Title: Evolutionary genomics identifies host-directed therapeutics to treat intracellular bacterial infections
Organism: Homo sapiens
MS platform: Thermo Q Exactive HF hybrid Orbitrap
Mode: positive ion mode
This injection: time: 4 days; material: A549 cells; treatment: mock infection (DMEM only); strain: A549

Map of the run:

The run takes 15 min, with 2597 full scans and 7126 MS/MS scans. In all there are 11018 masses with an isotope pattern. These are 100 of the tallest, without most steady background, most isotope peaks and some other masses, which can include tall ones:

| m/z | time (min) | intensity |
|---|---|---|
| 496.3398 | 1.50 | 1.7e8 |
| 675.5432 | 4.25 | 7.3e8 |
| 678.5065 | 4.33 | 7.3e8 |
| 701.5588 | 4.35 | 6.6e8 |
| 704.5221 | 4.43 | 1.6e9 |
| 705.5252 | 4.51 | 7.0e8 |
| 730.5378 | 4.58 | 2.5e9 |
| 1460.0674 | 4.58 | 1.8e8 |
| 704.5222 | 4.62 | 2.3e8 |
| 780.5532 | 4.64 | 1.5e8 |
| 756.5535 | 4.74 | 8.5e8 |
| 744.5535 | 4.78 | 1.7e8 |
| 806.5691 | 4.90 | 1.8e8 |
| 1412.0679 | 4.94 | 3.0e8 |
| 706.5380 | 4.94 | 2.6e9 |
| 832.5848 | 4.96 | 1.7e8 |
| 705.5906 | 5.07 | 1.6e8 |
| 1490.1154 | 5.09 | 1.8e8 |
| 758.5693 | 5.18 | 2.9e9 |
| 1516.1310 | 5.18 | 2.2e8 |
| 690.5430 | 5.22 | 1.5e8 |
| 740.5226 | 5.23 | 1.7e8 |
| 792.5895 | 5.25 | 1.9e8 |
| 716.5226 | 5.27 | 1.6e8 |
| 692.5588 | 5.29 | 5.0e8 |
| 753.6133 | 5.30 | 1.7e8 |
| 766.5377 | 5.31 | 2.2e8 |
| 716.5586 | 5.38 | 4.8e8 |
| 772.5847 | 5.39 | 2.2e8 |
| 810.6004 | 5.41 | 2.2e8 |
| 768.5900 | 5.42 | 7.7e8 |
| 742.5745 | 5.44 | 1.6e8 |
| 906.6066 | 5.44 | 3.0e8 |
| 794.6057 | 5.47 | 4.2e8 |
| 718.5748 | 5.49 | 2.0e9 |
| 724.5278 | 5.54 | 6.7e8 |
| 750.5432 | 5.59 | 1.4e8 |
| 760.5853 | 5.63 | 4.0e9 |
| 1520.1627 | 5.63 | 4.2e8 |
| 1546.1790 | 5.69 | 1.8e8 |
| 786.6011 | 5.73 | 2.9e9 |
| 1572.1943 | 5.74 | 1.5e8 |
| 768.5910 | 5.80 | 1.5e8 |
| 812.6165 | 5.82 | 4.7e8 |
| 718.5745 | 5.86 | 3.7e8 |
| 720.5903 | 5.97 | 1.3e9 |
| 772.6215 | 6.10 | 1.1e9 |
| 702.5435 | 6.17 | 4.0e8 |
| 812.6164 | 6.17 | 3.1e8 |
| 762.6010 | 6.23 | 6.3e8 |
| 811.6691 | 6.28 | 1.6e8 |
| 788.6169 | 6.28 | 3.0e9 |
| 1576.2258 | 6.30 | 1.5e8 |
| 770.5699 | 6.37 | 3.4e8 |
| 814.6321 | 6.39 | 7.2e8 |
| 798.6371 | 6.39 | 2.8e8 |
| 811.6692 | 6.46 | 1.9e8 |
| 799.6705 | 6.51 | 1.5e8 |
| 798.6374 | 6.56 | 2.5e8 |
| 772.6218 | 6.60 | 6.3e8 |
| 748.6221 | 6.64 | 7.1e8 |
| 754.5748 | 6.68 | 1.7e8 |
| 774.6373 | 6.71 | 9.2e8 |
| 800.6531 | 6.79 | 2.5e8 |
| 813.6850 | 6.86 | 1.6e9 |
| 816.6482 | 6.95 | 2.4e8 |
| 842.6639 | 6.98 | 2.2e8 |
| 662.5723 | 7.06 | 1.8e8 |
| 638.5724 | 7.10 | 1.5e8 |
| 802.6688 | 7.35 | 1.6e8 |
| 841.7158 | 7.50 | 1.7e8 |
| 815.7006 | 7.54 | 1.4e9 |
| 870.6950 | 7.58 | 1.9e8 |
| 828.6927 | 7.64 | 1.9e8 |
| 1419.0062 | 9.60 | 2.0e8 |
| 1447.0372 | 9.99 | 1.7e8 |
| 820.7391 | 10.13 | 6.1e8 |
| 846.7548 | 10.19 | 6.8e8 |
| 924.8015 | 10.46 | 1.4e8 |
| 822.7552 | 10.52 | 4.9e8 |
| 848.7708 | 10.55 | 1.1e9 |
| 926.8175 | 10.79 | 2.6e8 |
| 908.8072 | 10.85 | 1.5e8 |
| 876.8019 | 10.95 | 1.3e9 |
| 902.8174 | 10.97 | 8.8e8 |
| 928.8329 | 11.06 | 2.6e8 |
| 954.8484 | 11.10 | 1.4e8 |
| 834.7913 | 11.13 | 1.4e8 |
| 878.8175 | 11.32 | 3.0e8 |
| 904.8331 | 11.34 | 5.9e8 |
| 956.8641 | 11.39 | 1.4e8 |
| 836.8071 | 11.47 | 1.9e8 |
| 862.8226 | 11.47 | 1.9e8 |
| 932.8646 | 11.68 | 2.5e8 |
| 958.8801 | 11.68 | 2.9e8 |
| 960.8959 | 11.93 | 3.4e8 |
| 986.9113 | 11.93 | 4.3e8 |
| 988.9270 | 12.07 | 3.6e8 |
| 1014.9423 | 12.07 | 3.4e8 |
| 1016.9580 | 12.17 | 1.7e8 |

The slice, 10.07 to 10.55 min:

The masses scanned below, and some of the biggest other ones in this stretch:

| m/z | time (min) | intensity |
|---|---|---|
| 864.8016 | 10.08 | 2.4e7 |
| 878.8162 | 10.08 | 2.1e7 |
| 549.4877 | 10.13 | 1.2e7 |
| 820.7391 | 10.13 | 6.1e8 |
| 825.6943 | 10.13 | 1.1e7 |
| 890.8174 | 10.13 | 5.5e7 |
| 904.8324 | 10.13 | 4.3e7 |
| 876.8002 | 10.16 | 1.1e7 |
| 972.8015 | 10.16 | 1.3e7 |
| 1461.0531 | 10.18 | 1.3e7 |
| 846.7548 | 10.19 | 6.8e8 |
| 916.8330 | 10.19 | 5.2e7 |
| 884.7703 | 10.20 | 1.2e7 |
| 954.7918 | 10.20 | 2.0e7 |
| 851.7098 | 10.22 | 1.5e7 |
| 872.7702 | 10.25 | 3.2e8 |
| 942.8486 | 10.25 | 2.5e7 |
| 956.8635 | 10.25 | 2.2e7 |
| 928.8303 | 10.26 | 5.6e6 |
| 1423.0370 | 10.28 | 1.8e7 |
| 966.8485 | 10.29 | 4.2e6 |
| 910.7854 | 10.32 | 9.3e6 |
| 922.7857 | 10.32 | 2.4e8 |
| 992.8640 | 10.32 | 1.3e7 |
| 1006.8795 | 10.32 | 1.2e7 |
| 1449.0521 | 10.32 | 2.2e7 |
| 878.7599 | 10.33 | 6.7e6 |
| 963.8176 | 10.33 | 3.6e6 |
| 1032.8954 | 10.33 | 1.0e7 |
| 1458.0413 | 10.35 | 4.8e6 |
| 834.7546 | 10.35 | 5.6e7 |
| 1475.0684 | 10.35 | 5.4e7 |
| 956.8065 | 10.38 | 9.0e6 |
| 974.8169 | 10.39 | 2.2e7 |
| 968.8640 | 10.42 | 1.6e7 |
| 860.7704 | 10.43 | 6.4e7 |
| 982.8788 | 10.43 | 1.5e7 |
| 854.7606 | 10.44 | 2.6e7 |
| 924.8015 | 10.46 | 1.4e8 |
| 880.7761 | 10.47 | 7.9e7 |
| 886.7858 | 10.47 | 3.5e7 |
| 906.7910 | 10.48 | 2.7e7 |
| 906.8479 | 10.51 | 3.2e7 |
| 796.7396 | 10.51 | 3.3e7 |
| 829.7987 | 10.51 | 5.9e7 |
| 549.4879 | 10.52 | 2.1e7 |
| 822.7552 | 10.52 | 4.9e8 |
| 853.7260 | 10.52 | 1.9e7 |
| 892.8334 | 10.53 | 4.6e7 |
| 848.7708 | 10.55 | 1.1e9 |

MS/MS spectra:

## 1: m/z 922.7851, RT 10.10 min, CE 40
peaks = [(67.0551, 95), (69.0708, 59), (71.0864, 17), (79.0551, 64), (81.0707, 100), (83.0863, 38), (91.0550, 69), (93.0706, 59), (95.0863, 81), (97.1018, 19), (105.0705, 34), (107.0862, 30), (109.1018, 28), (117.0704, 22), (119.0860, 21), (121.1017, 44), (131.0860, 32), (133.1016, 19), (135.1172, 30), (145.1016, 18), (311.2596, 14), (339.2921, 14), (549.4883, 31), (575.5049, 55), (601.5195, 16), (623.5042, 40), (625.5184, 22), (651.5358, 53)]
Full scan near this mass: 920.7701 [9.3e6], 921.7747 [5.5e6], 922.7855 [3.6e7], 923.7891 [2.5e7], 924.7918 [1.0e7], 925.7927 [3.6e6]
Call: Lipid: TG 56:7 (C59H100O6, [M+NH4]+).
Peaks:
339.2921 = C21H39O3+
311.2596 = C19H35O3+
145.1016 = C11H13+
135.1172 = C10H15+
133.1016 = C10H13+
131.0860 = C10H11+
121.1017 = C9H13+
119.0860 = C9H11+
117.0704 = C9H9+
109.1018 = C8H13+
107.0862 = C8H11+
105.0705 = C8H9+
97.1018 = C7H13+
95.0863 = C7H11+
93.0706 = C7H9+
91.0550 = C7H7+
83.0863 = C6H11+
81.0707 = C6H9+
79.0551 = C6H7+
71.0864 = C5H11+
69.0708 = C5H9+
67.0551 = C5H7+

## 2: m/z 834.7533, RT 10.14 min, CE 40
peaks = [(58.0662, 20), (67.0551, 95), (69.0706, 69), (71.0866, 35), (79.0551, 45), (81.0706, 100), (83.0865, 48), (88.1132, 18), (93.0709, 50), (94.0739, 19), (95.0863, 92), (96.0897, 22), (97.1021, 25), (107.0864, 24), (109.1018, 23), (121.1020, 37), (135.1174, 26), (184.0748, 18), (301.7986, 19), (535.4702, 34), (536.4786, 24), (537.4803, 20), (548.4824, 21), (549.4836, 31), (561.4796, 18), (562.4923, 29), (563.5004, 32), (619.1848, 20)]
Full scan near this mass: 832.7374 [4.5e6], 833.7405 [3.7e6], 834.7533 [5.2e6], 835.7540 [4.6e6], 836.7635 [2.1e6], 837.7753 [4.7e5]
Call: Ion formula C52H100NO6+; adduct and structure open. Estimated probability 1.00. Class: Glycerolipids.
Peaks:
561.4796 = C35H63NO4+•
548.4824 = C35H64O4+•
135.1174 = C10H15+
121.1020 = C9H13+
109.1018 = C8H13+
107.0864 = C8H11+
97.1021 = C7H13+
95.0863 = C7H11+
93.0709 = C7H9+
83.0865 = C6H11+
81.0706 = C6H9+
79.0551 = C6H7+
71.0866 = C5H11+
69.0706 = C5H9+
67.0551 = C5H7+

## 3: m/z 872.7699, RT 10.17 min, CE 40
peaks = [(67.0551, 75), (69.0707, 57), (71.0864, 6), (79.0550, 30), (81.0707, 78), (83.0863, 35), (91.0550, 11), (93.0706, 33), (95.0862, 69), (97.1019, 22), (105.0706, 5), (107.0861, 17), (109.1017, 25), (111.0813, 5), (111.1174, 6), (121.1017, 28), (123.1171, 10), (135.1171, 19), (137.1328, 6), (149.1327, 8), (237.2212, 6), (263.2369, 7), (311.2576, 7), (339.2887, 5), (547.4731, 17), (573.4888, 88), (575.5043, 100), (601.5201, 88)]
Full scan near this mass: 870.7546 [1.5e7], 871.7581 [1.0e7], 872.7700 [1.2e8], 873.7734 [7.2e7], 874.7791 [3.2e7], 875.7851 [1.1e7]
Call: triacylglycerol; TG 52:4; C55H98O6; [M+NH4]+.
Peaks:
149.1327 = C11H17+
137.1328 = C10H17+
135.1171 = C10H15+
123.1171 = C9H15+
121.1017 = C9H13+
111.1174 = C8H15+
111.0813 = C7H11O+
109.1017 = C8H13+
107.0861 = C8H11+
105.0706 = C8H9+
97.1019 = C7H13+
95.0862 = C7H11+
93.0706 = C7H9+
91.0550 = C7H7+
83.0863 = C6H11+
81.0707 = C6H9+
79.0550 = C6H7+
71.0864 = C5H11+
69.0707 = C5H9+
67.0551 = C5H7+

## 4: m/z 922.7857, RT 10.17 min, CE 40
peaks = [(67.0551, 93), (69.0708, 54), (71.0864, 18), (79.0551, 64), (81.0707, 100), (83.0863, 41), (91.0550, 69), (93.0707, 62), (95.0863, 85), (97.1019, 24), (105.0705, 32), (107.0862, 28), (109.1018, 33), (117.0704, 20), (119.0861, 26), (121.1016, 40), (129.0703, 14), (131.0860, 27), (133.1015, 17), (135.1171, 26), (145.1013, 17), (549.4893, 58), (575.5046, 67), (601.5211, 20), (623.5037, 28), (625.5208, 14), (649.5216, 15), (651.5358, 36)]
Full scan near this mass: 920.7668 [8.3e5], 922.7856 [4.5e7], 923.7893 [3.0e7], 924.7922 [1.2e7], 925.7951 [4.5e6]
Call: [M+NH4]+ of TG 56:7, C59H100O6 (rule-based lipid annotation). Sum composition; the individual chains are not resolved.
Peaks:
649.5216 = C43H69O4+
625.5208 = C41H69O4+
601.5211 = C39H69O4+
549.4893 = C35H65O4+
145.1013 = C11H13+
135.1171 = C10H15+
133.1015 = C10H13+
131.0860 = C10H11+
129.0703 = C10H9+
121.1016 = C9H13+
119.0861 = C9H11+
117.0704 = C9H9+
109.1018 = C8H13+
107.0862 = C8H11+
105.0705 = C8H9+
97.1019 = C7H13+
95.0863 = C7H11+
93.0707 = C7H9+
91.0550 = C7H7+
83.0863 = C6H11+
81.0707 = C6H9+
79.0551 = C6H7+
71.0864 = C5H11+
69.0708 = C5H9+
67.0551 = C5H7+

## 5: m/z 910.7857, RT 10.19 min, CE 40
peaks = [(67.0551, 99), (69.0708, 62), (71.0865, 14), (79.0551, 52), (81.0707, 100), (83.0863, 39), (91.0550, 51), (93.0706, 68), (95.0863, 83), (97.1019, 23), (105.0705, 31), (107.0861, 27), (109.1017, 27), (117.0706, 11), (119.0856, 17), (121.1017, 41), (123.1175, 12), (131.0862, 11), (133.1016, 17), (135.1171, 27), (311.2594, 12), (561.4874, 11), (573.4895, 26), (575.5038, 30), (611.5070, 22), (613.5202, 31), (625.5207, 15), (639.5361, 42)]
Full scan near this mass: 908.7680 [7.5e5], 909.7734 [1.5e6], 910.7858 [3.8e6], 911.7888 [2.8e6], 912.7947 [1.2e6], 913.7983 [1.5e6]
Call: [M+NH4]+ of TG 55:6, C58H100O6 (rule-based lipid annotation).
Peaks:
611.5070 = C40H67O4+
573.4895 = C37H65O4+
311.2594 = C19H35O3+
135.1171 = C10H15+
133.1016 = C10H13+
131.0862 = C10H11+
123.1175 = C9H15+
121.1017 = C9H13+
119.0856 = C9H11+
117.0706 = C9H9+
109.1017 = C8H13+
107.0861 = C8H11+
105.0705 = C8H9+
97.1019 = C7H13+
95.0863 = C7H11+
93.0706 = C7H9+
91.0550 = C7H7+
83.0863 = C6H11+
81.0707 = C6H9+
79.0551 = C6H7+
71.0865 = C5H11+
69.0708 = C5H9+
67.0551 = C5H7+

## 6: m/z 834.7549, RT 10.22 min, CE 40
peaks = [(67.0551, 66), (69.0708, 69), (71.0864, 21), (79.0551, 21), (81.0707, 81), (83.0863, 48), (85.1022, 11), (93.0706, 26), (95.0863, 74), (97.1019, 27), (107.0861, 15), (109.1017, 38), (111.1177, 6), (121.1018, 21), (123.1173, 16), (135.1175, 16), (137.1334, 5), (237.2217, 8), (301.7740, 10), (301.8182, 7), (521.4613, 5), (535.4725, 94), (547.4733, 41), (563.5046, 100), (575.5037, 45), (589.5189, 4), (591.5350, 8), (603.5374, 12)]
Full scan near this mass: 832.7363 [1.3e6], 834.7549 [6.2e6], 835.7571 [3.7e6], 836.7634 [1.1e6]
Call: Level 3: TG 49:2 | C52H96O6 | [M+NH4]+.
Peaks:
603.5374 = C39H71O4+
521.4613 = C33H61O4+
137.1334 = C10H17+
135.1175 = C10H15+
123.1173 = C9H15+
121.1018 = C9H13+
111.1177 = C8H15+
109.1017 = C8H13+
107.0861 = C8H11+
97.1019 = C7H13+
95.0863 = C7H11+
93.0706 = C7H9+
85.1022 = C6H13+
83.0863 = C6H11+
81.0707 = C6H9+
79.0551 = C6H7+
71.0864 = C5H11+
69.0708 = C5H9+
67.0551 = C5H7+

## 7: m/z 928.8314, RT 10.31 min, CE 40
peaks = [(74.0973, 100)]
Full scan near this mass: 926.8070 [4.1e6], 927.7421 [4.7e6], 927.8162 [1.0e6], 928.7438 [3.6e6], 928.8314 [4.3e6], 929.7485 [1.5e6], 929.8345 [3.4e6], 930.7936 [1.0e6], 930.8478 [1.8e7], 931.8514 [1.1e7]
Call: Best ion formula, uncertain: C59H110NO6+. Estimated probability 0.82.

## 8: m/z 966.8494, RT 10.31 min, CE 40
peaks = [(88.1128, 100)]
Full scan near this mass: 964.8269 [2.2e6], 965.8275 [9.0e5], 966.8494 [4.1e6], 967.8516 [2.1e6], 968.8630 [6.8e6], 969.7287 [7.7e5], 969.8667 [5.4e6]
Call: Best ion formula, uncertain: C62H112NO6+. Estimated probability 0.72.

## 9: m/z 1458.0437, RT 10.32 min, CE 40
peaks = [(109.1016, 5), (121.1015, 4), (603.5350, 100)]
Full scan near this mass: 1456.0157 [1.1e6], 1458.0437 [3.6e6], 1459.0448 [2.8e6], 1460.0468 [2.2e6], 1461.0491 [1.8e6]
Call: Ion formula C81H151O17P2+; adduct and structure open. Much of the strong signal is not assigned to this ion.

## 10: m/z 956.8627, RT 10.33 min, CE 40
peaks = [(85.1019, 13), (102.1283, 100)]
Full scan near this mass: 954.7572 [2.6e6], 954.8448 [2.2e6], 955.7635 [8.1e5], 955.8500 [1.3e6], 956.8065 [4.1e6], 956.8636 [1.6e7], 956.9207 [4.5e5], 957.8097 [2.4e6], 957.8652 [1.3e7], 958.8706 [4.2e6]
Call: Best ion formula, uncertain: C61H114NO6+. Estimated probability 0.88.
Peaks:
85.1019 = C6H13+

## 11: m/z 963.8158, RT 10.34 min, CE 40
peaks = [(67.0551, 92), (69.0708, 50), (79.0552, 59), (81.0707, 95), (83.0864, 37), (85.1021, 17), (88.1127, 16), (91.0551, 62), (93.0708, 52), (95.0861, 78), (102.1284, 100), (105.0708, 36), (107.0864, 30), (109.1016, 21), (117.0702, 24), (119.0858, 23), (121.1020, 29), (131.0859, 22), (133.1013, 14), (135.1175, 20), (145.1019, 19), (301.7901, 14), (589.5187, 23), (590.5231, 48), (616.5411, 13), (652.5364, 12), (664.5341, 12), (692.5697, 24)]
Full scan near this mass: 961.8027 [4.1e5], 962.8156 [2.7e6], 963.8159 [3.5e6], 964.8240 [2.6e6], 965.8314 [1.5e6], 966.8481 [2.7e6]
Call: By mass alone: 145.1019 C11H13+, 135.1175 C10H15+, 131.0859 C10H11+, 121.1020 C9H13+, 119.0858 C9H11+, 117.0702 C9H9+, 109.1016 C8H13+, 107.0864 C8H11+, 105.0708 C8H9+, 102.1284 C6H16N+, 95.0861 C7H11+, 93.0708 C7H9+, 91.0551 C7H7+, 88.1127 C5H14N+, 85.1021 C6H13+, 83.0864 C6H11+, 81.0707 C6H9+, 79.0552 C6H7+, 69.0708 C5H9+, 67.0551 C5H7+. Commonly read as 91.0551 (benzyl or tropylium), though other structures fit.

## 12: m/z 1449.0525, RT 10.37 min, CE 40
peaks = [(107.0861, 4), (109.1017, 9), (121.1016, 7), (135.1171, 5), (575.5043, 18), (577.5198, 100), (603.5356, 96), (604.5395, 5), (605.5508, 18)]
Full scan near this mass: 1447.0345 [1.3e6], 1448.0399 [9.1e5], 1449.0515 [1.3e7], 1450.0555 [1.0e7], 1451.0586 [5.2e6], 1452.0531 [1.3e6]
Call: Ion formula C79H152NO17P2+; adduct and structure open. Much of the strong signal is not assigned to this ion.

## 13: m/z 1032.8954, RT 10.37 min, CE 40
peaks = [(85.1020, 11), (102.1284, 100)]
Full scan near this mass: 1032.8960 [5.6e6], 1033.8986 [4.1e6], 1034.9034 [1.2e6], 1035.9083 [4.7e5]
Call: Best ion formula, uncertain: C67H118NO6+. Estimated probability 0.81.
Peaks:
85.1020 = C6H13+

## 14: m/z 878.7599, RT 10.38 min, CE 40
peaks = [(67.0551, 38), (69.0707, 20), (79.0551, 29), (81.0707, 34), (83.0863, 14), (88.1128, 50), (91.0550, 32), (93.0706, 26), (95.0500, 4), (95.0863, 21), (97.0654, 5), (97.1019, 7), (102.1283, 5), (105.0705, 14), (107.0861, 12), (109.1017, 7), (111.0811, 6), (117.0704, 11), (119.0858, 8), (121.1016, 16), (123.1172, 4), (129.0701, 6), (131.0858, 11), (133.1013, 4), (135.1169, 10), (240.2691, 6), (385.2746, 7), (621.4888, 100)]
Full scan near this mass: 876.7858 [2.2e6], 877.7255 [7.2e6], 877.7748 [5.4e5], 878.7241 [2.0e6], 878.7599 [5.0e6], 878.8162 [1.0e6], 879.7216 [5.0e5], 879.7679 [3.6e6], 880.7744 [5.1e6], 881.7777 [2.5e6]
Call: Ion formula C57H100NO5+; adduct and structure open. Estimated probability 0.96.
Peaks:
135.1169 = C10H15+
133.1013 = C10H13+
131.0858 = C10H11+
129.0701 = C10H9+
123.1172 = C9H15+
121.1016 = C9H13+
119.0858 = C9H11+
117.0704 = C9H9+
111.0811 = C7H11O+
109.1017 = C8H13+
107.0861 = C8H11+
105.0705 = C8H9+
97.1019 = C7H13+
97.0654 = C6H9O+
95.0863 = C7H11+
95.0500 = C6H7O+
93.0706 = C7H9+
91.0550 = C7H7+
83.0863 = C6H11+
81.0707 = C6H9+
79.0551 = C6H7+
69.0707 = C5H9+
67.0551 = C5H7+

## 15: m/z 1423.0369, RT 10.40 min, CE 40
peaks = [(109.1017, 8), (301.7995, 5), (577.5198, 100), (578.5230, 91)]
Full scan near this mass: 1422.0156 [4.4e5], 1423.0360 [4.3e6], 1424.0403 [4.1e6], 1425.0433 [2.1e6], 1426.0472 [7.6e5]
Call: Ion formula C77H150NO17P2+; adduct and structure open. Much of the strong signal is not assigned to this ion.

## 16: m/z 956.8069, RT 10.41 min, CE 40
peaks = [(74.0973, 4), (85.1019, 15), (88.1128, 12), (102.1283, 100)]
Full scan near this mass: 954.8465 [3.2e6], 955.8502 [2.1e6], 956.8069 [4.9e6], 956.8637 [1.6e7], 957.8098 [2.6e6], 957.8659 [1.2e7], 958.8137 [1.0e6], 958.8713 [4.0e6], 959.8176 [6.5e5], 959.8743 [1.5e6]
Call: Best ion formula, uncertain: C63H106NO5+. Estimated probability 0.69. The spectrum may be mixed.
Peaks:
85.1019 = C6H13+

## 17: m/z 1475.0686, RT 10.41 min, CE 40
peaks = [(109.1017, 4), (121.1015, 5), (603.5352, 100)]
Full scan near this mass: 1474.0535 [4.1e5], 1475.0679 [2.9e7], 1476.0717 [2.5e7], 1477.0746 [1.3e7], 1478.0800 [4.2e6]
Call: Ion formula C81H154NO17P2+; adduct and structure open. Much of the strong signal is not assigned to this ion.

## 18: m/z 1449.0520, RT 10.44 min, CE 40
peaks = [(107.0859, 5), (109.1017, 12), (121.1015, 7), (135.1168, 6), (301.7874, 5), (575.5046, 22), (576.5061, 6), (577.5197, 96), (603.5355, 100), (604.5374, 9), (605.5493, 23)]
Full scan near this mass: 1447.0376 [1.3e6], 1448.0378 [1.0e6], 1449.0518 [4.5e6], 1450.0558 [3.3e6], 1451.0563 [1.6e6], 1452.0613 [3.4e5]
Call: Ion formula C79H152NO17P2+; adduct and structure open. Much of the strong signal is not assigned to this ion.

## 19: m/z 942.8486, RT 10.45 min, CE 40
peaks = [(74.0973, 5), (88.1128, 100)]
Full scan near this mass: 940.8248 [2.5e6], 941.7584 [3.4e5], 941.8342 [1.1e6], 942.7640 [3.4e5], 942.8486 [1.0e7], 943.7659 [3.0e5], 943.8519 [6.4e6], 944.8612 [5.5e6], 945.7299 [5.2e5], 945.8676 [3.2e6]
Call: Best ion formula, uncertain: C60H112NO6+. Estimated probability 0.80.

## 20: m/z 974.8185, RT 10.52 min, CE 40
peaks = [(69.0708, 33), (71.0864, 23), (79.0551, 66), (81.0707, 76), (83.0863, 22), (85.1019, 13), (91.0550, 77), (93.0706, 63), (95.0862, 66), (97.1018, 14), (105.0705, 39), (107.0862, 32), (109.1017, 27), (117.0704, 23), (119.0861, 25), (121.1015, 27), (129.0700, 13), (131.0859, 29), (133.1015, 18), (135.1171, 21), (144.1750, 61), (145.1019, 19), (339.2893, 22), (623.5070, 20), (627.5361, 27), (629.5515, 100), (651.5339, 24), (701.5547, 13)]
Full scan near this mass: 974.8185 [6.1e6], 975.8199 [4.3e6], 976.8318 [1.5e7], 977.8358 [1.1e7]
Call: Ion formula C63H108NO6+; adduct and structure open. Estimated probability 1.00.
Peaks:
701.5547 = C47H73O4+
623.5070 = C41H67O4+
145.1019 = C11H13+
135.1171 = C10H15+
133.1015 = C10H13+
131.0859 = C10H11+
129.0700 = C10H9+
121.1015 = C9H13+
119.0861 = C9H11+
117.0704 = C9H9+
109.1017 = C8H13+
107.0862 = C8H11+
105.0705 = C8H9+
97.1018 = C7H13+
95.0862 = C7H11+
93.0706 = C7H9+
91.0550 = C7H7+
85.1019 = C6H13+
83.0863 = C6H11+
81.0707 = C6H9+
79.0551 = C6H7+
71.0864 = C5H11+
69.0708 = C5H9+

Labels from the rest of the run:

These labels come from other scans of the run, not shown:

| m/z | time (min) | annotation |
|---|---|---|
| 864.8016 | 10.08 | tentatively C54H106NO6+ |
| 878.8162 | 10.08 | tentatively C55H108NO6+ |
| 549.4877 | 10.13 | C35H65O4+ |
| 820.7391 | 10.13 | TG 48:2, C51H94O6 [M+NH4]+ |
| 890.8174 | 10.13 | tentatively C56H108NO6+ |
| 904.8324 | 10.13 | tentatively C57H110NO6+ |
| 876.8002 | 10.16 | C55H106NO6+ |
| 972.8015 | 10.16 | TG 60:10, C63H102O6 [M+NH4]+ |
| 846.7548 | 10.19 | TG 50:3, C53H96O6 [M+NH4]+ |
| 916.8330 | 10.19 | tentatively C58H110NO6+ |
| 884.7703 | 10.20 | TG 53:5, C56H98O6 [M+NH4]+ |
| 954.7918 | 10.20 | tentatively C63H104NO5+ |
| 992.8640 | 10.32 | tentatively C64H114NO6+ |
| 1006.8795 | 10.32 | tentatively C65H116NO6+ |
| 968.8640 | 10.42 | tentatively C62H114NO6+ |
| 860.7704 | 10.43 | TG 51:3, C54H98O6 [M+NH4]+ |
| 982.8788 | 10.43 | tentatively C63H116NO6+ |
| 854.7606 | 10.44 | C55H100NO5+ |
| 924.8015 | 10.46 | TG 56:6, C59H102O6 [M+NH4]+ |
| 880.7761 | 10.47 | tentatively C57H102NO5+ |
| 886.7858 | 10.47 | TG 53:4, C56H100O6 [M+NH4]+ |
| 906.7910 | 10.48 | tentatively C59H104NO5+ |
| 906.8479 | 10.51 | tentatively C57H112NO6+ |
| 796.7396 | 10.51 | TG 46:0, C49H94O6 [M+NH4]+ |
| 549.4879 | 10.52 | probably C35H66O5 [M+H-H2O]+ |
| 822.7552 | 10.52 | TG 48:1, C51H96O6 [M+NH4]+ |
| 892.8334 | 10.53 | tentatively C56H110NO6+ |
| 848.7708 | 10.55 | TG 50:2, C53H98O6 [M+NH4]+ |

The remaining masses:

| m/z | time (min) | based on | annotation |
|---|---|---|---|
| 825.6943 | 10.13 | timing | probably [M+Na]+ of the molecule that gives 820.7391 (TG 48:2) |
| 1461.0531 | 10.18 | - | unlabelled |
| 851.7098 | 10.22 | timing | probably [M+Na]+ of the molecule that gives 846.7548 (TG 50:3) |
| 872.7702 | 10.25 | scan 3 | TG 52:4, C55H98O6 [M+NH4]+ |
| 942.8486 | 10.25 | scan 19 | tentatively C60H112NO6+ |
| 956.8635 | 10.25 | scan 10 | tentatively C61H114NO6+ |
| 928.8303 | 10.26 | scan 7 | tentatively C59H110NO6+ |
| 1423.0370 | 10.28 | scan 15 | probably C77H150NO17P2+ (the spectrum may be mixed) |
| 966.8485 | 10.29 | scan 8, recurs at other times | tentatively C62H112NO6+ (perhaps background, or a peak's tail) |
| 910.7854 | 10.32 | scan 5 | TG 55:6, C58H100O6 [M+NH4]+ |
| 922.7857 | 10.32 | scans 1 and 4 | TG 56:7, C59H100O6 [M+NH4]+ |
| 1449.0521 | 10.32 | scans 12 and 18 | probably C79H152NO17P2+ (the spectrum may be mixed) |
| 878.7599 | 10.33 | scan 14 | C57H100NO5+ |
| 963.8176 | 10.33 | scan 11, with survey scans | probably an isotope peak of 962.8160 |
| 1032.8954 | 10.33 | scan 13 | tentatively C67H118NO6+ |
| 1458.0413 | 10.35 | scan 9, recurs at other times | probably C81H151O17P2+ (the spectrum may be mixed) (perhaps background, or a peak's tail) |
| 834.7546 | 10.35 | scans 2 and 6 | TG 49:2, C52H96O6 [M+NH4]+ |
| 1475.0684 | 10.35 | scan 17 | probably C81H154NO17P2+ (the spectrum may be mixed) |
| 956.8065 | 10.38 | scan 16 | tentatively C63H106NO5+ (the spectrum may be mixed) |
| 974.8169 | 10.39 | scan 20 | C63H108NO6+ |
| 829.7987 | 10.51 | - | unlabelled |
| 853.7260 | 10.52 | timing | probably [M+Na]+ of the molecule that gives 848.7708 (TG 50:2) |

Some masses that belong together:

- At 10.13 min, 2 masses probably come from one molecule, TG 48:2 (C51H94O6): 820.7391 [M+NH4]+ and 825.6943 [M+Na]+.
- At 10.19 min, 2 masses probably come from one molecule, TG 50:3 (C53H96O6): 846.7548 [M+NH4]+ and 851.7098 [M+Na]+.
- At 10.55 min, 2 masses probably come from one molecule, TG 50:2 (C53H98O6): 848.7708 [M+NH4]+ and 853.7260 [M+Na]+.